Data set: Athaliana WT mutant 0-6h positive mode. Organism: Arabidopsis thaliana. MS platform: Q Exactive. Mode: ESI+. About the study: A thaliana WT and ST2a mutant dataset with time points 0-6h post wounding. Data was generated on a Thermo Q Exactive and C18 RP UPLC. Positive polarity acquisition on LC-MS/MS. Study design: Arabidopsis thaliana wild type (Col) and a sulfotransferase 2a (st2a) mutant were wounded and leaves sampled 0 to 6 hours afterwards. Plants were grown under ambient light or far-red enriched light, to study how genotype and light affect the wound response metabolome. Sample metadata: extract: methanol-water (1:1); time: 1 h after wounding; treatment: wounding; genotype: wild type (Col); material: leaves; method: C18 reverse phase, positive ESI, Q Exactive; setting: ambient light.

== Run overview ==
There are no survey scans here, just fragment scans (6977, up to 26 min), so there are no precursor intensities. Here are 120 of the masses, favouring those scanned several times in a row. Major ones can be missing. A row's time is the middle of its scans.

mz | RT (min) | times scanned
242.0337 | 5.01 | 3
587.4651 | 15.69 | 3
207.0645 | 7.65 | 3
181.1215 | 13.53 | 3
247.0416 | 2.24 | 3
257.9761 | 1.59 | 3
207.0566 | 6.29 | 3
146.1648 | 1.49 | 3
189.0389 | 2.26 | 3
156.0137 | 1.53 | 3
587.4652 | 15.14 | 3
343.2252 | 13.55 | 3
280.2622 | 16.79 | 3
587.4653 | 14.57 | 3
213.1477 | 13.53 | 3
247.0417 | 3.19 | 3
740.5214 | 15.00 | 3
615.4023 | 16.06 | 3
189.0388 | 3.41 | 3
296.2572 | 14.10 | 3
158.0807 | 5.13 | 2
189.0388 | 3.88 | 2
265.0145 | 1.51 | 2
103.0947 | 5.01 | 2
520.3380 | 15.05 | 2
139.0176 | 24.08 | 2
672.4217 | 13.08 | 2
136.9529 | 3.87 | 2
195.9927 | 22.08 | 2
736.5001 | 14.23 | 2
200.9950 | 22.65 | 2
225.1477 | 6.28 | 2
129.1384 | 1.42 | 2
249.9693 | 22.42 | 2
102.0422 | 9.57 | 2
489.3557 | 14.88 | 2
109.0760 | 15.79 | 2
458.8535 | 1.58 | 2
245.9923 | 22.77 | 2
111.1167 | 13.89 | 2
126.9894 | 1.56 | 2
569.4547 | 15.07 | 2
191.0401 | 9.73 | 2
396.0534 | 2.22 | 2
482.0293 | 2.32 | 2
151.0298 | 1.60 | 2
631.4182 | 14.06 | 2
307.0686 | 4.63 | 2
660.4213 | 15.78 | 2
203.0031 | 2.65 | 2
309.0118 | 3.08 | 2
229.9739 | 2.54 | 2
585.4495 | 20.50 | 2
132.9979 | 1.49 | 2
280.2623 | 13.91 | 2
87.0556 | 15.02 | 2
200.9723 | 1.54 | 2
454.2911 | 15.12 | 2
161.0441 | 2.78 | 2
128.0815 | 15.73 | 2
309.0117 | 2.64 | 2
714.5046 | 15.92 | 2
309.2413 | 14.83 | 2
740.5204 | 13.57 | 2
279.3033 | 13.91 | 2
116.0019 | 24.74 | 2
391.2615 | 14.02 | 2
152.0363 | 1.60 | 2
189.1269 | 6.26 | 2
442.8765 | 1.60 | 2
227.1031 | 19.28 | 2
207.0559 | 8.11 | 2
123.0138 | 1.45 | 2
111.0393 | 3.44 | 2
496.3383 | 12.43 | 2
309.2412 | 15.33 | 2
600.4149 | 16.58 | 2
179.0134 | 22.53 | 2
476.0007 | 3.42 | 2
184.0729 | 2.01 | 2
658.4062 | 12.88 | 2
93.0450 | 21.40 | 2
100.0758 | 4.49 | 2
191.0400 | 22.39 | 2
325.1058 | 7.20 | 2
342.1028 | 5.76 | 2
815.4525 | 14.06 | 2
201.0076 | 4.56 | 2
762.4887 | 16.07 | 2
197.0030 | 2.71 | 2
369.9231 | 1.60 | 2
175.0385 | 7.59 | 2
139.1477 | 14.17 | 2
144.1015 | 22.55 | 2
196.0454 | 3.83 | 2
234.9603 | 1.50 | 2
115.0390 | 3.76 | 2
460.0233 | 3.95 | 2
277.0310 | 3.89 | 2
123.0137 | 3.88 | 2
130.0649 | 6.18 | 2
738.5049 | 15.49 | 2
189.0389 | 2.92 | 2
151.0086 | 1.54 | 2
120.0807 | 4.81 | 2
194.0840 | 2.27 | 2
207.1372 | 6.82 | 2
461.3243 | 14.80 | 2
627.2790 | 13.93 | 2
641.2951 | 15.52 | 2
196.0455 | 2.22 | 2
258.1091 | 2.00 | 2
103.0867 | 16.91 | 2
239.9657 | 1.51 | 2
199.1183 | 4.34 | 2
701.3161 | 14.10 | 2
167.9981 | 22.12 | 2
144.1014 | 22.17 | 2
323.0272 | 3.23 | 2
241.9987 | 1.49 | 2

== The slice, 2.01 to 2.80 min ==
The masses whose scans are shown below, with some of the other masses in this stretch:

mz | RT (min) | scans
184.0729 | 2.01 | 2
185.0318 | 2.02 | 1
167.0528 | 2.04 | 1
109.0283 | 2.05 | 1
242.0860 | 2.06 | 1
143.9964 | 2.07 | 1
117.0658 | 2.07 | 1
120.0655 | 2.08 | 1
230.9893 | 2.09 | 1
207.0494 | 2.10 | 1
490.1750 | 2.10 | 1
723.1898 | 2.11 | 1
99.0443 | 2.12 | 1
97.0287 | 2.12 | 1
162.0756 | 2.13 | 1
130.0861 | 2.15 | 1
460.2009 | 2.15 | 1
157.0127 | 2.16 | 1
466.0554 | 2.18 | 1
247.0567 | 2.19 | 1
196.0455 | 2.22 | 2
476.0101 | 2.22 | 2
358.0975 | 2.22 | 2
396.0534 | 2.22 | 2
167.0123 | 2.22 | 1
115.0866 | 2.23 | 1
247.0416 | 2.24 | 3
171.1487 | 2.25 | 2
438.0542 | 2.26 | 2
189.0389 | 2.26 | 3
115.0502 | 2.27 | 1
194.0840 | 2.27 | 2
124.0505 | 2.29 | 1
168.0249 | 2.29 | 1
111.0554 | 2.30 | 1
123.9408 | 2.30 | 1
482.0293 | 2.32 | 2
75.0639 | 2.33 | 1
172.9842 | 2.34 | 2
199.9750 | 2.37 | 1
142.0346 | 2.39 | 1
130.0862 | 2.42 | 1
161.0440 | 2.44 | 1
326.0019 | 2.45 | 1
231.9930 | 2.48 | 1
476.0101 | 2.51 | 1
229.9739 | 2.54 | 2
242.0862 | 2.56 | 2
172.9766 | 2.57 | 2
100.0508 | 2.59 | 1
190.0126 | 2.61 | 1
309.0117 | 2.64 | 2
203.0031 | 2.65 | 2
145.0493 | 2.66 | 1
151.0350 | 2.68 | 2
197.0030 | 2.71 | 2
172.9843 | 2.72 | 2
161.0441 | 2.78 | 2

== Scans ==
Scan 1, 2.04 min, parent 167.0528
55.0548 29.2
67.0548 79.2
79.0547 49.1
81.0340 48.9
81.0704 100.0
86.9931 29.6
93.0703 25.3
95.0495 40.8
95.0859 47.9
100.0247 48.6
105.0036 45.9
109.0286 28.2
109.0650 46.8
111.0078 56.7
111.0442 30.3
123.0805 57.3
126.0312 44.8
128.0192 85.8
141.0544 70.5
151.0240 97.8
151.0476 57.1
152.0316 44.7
By mass alone: 109.0650 C7H9O+, 95.0859 C7H11+, 95.0495 C6H7O+, 93.0703 C7H9+, 81.0704 C6H9+, 81.0340 C5H5O+, 79.0547 C6H7+, 67.0548 C5H7+, 55.0548 C4H7+. No formula scored well. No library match.

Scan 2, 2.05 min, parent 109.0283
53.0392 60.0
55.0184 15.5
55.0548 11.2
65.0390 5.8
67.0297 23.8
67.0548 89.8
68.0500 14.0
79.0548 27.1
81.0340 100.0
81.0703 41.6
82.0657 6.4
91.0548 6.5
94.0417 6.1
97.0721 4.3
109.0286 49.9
The ion is C6H5O2+.

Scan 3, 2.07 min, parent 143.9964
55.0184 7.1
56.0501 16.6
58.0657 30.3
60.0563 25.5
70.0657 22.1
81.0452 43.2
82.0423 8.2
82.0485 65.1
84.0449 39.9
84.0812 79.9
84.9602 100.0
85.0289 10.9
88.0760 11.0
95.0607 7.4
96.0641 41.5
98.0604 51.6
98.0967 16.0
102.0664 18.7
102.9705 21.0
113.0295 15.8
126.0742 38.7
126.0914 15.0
Reads as inorganic or metal-containing ion. This scan alone may not settle the call. Confidence 0.78.

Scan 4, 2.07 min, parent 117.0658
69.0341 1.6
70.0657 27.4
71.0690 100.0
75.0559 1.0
Best ion formula, uncertain: C4H9N2O2+. This scan alone may not settle the call. Much of the strong signal is not assigned to this ion.

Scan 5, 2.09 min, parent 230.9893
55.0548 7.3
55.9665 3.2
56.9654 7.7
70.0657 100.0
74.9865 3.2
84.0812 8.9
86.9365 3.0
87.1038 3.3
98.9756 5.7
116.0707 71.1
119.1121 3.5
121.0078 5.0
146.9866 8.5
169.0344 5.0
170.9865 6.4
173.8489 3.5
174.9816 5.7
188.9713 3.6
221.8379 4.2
No formula scored well. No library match.

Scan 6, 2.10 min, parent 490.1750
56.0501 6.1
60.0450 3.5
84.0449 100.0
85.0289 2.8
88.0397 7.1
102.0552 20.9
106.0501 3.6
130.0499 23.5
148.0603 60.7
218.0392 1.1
By mass alone: 130.0499 C5H8NO3+, 102.0552 C4H8NO2+, 88.0397 C3H6NO2+, 84.0449 C4H6NO+, 56.0501 C3H6N+. Tentative formulas, best first: C17H32NO15+, score 0.85; C30H24N3O4+, score 0.12. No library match.

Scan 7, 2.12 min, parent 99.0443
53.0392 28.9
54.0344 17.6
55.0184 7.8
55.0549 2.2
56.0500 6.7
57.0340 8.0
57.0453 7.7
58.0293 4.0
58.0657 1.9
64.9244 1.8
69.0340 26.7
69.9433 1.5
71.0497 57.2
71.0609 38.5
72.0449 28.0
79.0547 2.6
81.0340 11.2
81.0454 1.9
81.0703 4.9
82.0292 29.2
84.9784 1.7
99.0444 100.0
Ion C5H7O2+, likely [M+H]+ of C5H6O2; structure open. Confidence 0.84.
Chance of each structure:
Levulinic acid, CC(=O)CCC(=O)O as [M+H-H2O]+ 0.12
3-methylidene-1,4-dioxine, C=C1COC=CO1 as [M+H]+ 0.05
CC1C=CC(=O)O1 as [M+H]+ 0.04
alpha-Angelica lactone, CC1=CCC(=O)O1 as [M+H]+ 0.04
something else 0.75
Assigned peaks:
53.0392 C4H5+ (loss of CH2O2)
55.0184 C3H3O+ (loss of C2H4O)
57.0340 C3H5O+ (loss of C2H2O)
69.0340 C4H5O+ (loss of CH2O)
71.0497 C4H7O+ (loss of CO)
81.0340 C5H5O+ (loss of H2O)
99.0444 C5H7O2+ (precursor)

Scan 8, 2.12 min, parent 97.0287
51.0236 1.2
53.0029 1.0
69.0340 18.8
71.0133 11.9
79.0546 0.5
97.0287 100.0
Ion C5H5O2+, likely [M+H]+ of C5H4O2; structure open. Confidence 0.87.
Chance of each structure for C5H4O2 [M+H]+:
4-Pyrone, O=c1ccocc1 0.25
2,5-dioxabicyclo[4.1.0]hepta-1(6),3-diene, C1=COC2=C(C2)O1 0.05
something else 0.70
Assigned peaks:
51.0236 C4H3+ (loss of CH2O2)
53.0029 C3HO+ (loss of C2H4O)
69.0340 C4H5O+ (loss of CO)
71.0133 C3H3O2+ (loss of C2H2)
97.0287 C5H5O2+ (precursor)

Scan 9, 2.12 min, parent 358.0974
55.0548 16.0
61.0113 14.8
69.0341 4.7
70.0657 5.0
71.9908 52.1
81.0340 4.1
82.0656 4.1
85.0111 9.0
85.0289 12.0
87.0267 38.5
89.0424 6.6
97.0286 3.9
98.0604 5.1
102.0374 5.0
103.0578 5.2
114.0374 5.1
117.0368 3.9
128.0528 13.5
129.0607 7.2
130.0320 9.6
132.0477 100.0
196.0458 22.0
C12H23NO7S2, [M+H]+: CS(=O)CCCCC(=NO)SC1OC(CO)C(O)C(O)C1O or an isomer (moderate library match).
Assigned peaks:
61.0113 C2H5S+
81.0340 C5H5O+
85.0111 C4H5S+
87.0267 C4H7S+
97.0286 C5H5O2+
98.0604 C5H8NO+
102.0374 C4H8NS+
103.0578 C5H11S+
128.0528 C6H10NS+
130.0320 C5H8NOS+
132.0477 C5H10NOS+

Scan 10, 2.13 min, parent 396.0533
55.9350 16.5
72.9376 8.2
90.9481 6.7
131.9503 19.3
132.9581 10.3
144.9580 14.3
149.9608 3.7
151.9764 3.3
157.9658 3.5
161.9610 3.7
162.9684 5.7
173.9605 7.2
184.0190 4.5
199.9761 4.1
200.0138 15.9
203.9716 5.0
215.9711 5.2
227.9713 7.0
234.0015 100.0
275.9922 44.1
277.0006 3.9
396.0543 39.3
Appears at about the same time as scan 9, and together they fit one molecule, C12H23NO7S2, as [M+H]+ there and [M+K]+ here. So this ion is probably C12H23KNO7S2+.
Assigned peaks:
184.0190 C6H11KNOS+
200.0138 C6H11KNO2S+
275.9922 C11H11KNOS2+
396.0543 C12H23KNO7S2+ (precursor)

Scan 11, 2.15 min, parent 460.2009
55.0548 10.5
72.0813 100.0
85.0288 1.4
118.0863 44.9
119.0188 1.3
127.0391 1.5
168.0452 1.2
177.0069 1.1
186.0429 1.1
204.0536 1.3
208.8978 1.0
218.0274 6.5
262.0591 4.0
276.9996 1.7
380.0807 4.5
By mass alone: 118.0863 C5H12NO2+, 72.0813 C4H10N+, 55.0548 C4H7+. No formula scored well. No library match.

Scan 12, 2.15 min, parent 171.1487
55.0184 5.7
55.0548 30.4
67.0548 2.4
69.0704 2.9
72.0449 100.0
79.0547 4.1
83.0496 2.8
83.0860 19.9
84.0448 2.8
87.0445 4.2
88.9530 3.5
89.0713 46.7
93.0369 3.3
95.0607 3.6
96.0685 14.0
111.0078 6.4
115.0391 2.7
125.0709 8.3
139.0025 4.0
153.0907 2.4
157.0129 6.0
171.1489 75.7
Ion C9H19N2O+, likely [M+H]+ of C9H18N2O; structure open. Confidence 0.83.
Chance of each structure for C9H18N2O [M+H]+:
3-Cyclohexyl-1,1-dimethylurea, CN(C)C(=O)NC1CCCCC1 0.35
something else 0.65
Assigned peaks:
55.0184 C3H3O+
55.0548 C4H7+
72.0449 C3H6NO+ (loss of C6H13N)
79.0547 C6H7+
83.0860 C6H11+ (loss of C3H8N2O)
89.0713 C3H9N2O+ (loss of C6H10)
171.1489 C9H19N2O+ (precursor)

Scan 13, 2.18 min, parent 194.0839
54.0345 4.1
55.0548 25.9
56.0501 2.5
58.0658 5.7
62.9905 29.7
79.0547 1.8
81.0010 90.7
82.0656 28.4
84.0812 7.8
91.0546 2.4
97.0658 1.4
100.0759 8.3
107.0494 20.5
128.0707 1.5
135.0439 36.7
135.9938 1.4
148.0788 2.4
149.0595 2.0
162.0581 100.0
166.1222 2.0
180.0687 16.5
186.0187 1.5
Ion C7H16NO3S+, likely [M+H]+ of C7H15NO3S; structure open. Confidence 0.84.
Assigned peaks:
54.0345 C3H4N+
55.0548 C4H7+
58.0658 C3H8N+
62.9905 CH3OS+
81.0010 CH5O2S+
82.0656 C5H8N+
84.0812 C5H10N+
100.0759 C5H10NO+ (loss of C2H6O2S)
107.0494 C7H7O+
162.0581 C6H12NO2S+ (loss of CH4O)
180.0687 C6H14NO3S+ (loss of CH2)

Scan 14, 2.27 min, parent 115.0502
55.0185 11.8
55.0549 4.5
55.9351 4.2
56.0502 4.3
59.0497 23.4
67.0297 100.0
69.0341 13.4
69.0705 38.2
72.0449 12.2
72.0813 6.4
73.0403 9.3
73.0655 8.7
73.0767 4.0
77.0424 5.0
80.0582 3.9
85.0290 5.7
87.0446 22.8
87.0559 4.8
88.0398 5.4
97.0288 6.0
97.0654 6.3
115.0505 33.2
Ion C4H7N2O2+, likely [M+H]+ of C4H6N2O2; structure open. Confidence 0.95.
Assigned peaks:
55.0185 C3H3O+ (loss of CH4N2O)
56.0502 C3H6N+ (loss of CHNO2)
59.0497 C3H7O+ (loss of CN2O)
67.0297 C3H3N2+ (loss of CH4O2)
72.0449 C3H6NO+ (loss of HNCO)
73.0403 C2H5N2O+ (loss of C2H2O)
87.0559 C3H7N2O+ (loss of CO)
88.0398 C3H6NO2+ (loss of HCN)
115.0505 C4H7N2O2+ (precursor)

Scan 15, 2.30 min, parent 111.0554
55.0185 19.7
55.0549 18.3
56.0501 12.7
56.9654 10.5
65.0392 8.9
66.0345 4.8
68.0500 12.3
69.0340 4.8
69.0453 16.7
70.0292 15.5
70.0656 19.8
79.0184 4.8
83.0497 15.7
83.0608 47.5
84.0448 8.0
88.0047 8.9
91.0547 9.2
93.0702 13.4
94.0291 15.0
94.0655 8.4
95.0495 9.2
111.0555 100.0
The ion is C5H7N2O+. Confidence 0.97.
Assigned peaks:
55.0185 C3H3O+ (loss of C2H4N2)
55.0549 C4H7+ (loss of CN2O)
56.0501 C3H6N+ (loss of C2HNO)
66.0345 C4H4N+ (loss of CH3NO)
68.0500 C4H6N+ (loss of HNCO)
69.0340 C4H5O+ (loss of CH2N2)
69.0453 C3H5N2+ (loss of C2H2O)
70.0292 C3H4NO+ (loss of C2H3N)
83.0608 C4H7N2+ (loss of CO)
84.0448 C4H6NO+ (loss of HCN)
94.0291 C5H4NO+ (loss of NH3)
111.0555 C5H7N2O+ (precursor)

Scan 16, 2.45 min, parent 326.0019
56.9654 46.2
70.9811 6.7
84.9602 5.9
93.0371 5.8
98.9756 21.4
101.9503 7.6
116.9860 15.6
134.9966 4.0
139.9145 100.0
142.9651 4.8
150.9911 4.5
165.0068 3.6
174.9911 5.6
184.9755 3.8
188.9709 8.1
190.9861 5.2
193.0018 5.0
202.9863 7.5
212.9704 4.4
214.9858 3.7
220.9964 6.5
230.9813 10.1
Reads as inorganic or metal-containing ion. Confidence 0.65.

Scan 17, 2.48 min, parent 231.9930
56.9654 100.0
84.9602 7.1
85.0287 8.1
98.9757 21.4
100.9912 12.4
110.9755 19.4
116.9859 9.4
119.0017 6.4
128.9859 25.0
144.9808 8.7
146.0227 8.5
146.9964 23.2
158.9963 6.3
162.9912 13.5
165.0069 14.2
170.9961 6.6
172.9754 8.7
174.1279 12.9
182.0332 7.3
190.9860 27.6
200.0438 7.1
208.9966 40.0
By mass alone: 85.0287 C4H5O2+. No formula scored well. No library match.

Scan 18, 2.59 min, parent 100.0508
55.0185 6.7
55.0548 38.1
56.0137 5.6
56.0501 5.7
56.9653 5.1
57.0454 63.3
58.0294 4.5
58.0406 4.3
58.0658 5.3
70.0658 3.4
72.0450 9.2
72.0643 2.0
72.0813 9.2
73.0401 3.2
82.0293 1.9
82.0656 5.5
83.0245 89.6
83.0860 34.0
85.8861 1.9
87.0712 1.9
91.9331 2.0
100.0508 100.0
Best ion formula, uncertain: C3H6N3O+. Confidence 0.80.
Assigned peaks:
56.0137 C2H2NO+ (loss of CH4N2)
57.0454 C2H5N2+ (loss of HNCO)
58.0294 C2H4NO+ (loss of CH2N2)
83.0245 C3H3N2O+ (loss of NH3)
100.0508 C3H6N3O+ (precursor)

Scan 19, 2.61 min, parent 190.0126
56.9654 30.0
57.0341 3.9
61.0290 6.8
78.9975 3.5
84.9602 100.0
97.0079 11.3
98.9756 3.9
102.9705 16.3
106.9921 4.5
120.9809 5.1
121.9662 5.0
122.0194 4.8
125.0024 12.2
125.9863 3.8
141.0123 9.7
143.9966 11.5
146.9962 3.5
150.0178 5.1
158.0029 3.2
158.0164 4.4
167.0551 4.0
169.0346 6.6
Reads as calcium adduct ion (CaC3H8N3O4+). Confidence 0.58.

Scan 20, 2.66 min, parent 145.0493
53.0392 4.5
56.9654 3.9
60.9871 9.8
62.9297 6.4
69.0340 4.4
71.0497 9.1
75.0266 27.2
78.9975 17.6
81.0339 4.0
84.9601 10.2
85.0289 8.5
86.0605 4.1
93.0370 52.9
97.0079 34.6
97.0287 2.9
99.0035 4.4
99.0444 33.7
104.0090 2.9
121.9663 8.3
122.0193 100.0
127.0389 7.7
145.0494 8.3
The ion is C6H9O4+. Much of the strong signal is not assigned to this ion.

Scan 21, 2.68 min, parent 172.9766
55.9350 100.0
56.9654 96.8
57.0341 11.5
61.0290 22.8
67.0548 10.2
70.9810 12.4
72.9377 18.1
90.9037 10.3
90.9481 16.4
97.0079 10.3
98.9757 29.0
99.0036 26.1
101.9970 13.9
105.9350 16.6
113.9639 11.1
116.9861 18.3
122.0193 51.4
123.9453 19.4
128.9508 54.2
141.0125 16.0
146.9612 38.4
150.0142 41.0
Reads as iron adduct ion (FeC5H6N2Na+). Confidence 0.92.

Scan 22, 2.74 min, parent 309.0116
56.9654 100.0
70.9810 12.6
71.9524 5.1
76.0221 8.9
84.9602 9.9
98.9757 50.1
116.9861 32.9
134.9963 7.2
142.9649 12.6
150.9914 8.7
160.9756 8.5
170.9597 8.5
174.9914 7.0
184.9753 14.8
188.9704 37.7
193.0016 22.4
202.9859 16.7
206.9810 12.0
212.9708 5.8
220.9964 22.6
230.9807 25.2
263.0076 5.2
Reads as inorganic or metal-containing ion. Confidence 0.80.

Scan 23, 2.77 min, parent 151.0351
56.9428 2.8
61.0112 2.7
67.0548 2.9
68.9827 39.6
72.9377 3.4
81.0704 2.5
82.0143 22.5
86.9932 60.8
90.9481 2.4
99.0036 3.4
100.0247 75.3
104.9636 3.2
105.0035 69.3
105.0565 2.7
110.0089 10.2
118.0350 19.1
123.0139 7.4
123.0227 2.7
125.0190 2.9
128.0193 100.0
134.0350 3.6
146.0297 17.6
Reads as magnesium adduct ion (MgC5H7N2O2+). Confidence 0.59.

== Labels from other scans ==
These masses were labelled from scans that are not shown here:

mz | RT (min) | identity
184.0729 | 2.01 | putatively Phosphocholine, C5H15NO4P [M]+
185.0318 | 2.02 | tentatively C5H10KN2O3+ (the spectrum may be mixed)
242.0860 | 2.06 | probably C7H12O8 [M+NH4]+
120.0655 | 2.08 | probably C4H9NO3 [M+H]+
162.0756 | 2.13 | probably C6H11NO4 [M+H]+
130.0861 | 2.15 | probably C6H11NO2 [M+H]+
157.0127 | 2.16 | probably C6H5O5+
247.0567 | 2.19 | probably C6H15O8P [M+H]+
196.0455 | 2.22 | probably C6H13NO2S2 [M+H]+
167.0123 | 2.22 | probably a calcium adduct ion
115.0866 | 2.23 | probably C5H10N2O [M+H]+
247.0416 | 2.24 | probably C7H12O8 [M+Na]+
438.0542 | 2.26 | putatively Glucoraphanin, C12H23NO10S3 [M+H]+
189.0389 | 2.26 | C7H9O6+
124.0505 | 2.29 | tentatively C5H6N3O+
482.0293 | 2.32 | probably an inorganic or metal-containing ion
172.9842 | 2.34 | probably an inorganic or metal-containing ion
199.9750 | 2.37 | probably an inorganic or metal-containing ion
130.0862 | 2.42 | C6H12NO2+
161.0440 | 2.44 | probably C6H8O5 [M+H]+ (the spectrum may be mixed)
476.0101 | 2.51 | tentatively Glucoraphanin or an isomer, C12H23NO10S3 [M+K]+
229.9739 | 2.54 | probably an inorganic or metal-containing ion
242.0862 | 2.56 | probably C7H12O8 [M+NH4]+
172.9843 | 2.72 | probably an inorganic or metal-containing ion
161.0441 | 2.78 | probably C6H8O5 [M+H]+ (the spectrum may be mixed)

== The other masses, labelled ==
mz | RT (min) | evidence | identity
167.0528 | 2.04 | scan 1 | unlabelled
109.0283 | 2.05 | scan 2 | probably C6H5O2+
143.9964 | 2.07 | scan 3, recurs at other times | probably an inorganic or metal-containing ion (perhaps background, or a peak's tail)
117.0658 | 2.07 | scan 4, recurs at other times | tentatively C4H9N2O2+ (the spectrum may be mixed) (perhaps background, or a peak's tail)
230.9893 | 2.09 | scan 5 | unlabelled
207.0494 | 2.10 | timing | probably [M+H-H2O]+ of the molecule that gives 242.0860 (C7H12O8)
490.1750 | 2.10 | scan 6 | unlabelled
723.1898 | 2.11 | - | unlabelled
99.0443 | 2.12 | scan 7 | probably C5H6O2 [M+H]+
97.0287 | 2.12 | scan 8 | probably C5H4O2 [M+H]+
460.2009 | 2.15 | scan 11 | unlabelled
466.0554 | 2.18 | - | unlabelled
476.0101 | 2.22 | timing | probably [M+K]+ of the molecule that gives 438.0542 (putatively Glucoraphanin)
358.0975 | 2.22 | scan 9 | tentatively CS(=O)CCCCC(=NO)SC1OC(CO)C(O)C(O)C1O or an isomer, C12H23NO7S2 [M+H]+
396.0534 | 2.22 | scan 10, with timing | probably [M+K]+ of the molecule that gives 358.0975 (tentatively CS(=O)CCCCC(=NO)SC1OC(CO)C(O)C(O)C1O or an isomer)
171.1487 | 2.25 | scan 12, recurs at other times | probably C9H18N2O [M+H]+ (perhaps background, or a peak's tail)
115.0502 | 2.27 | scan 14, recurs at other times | probably C4H6N2O2 [M+H]+ (perhaps background, or a peak's tail)
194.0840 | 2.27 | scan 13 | probably C7H15NO3S [M+H]+
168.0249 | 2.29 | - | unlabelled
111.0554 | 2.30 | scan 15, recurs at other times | C5H7N2O+ (perhaps background, or a peak's tail)
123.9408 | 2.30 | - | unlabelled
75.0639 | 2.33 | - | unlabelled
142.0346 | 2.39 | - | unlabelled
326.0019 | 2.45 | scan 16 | probably an inorganic or metal-containing ion
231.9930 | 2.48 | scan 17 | unlabelled
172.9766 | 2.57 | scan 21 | probably an iron adduct ion
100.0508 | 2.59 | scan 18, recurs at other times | tentatively C3H6N3O+ (perhaps background, or a peak's tail)
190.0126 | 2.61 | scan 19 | probably a calcium adduct ion
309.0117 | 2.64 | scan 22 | probably an inorganic or metal-containing ion
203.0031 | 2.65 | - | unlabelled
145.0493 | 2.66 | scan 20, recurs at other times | probably C6H9O4+ (the spectrum may be mixed) (perhaps background, or a peak's tail)
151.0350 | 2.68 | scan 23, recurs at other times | probably a magnesium adduct ion (perhaps background, or a peak's tail)
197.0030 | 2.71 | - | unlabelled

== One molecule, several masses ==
- At 2.06 min, 2 masses probably come from one molecule, C7H12O8: 242.0860 [M+NH4]+ and 207.0494 [M+H-H2O]+.
- At 2.22 min, 2 masses probably come from one molecule, tentatively CS(=O)CCCCC(=NO)SC1OC(CO)C(O)C(O)C1O or an isomer (C12H23NO7S2): 358.0975 [M+H]+ and 396.0534 [M+K]+.
- At 2.26 min, 2 masses probably come from one molecule, putatively Glucoraphanin (C12H23NO10S3): 438.0542 [M+H]+ and 476.0101 [M+K]+.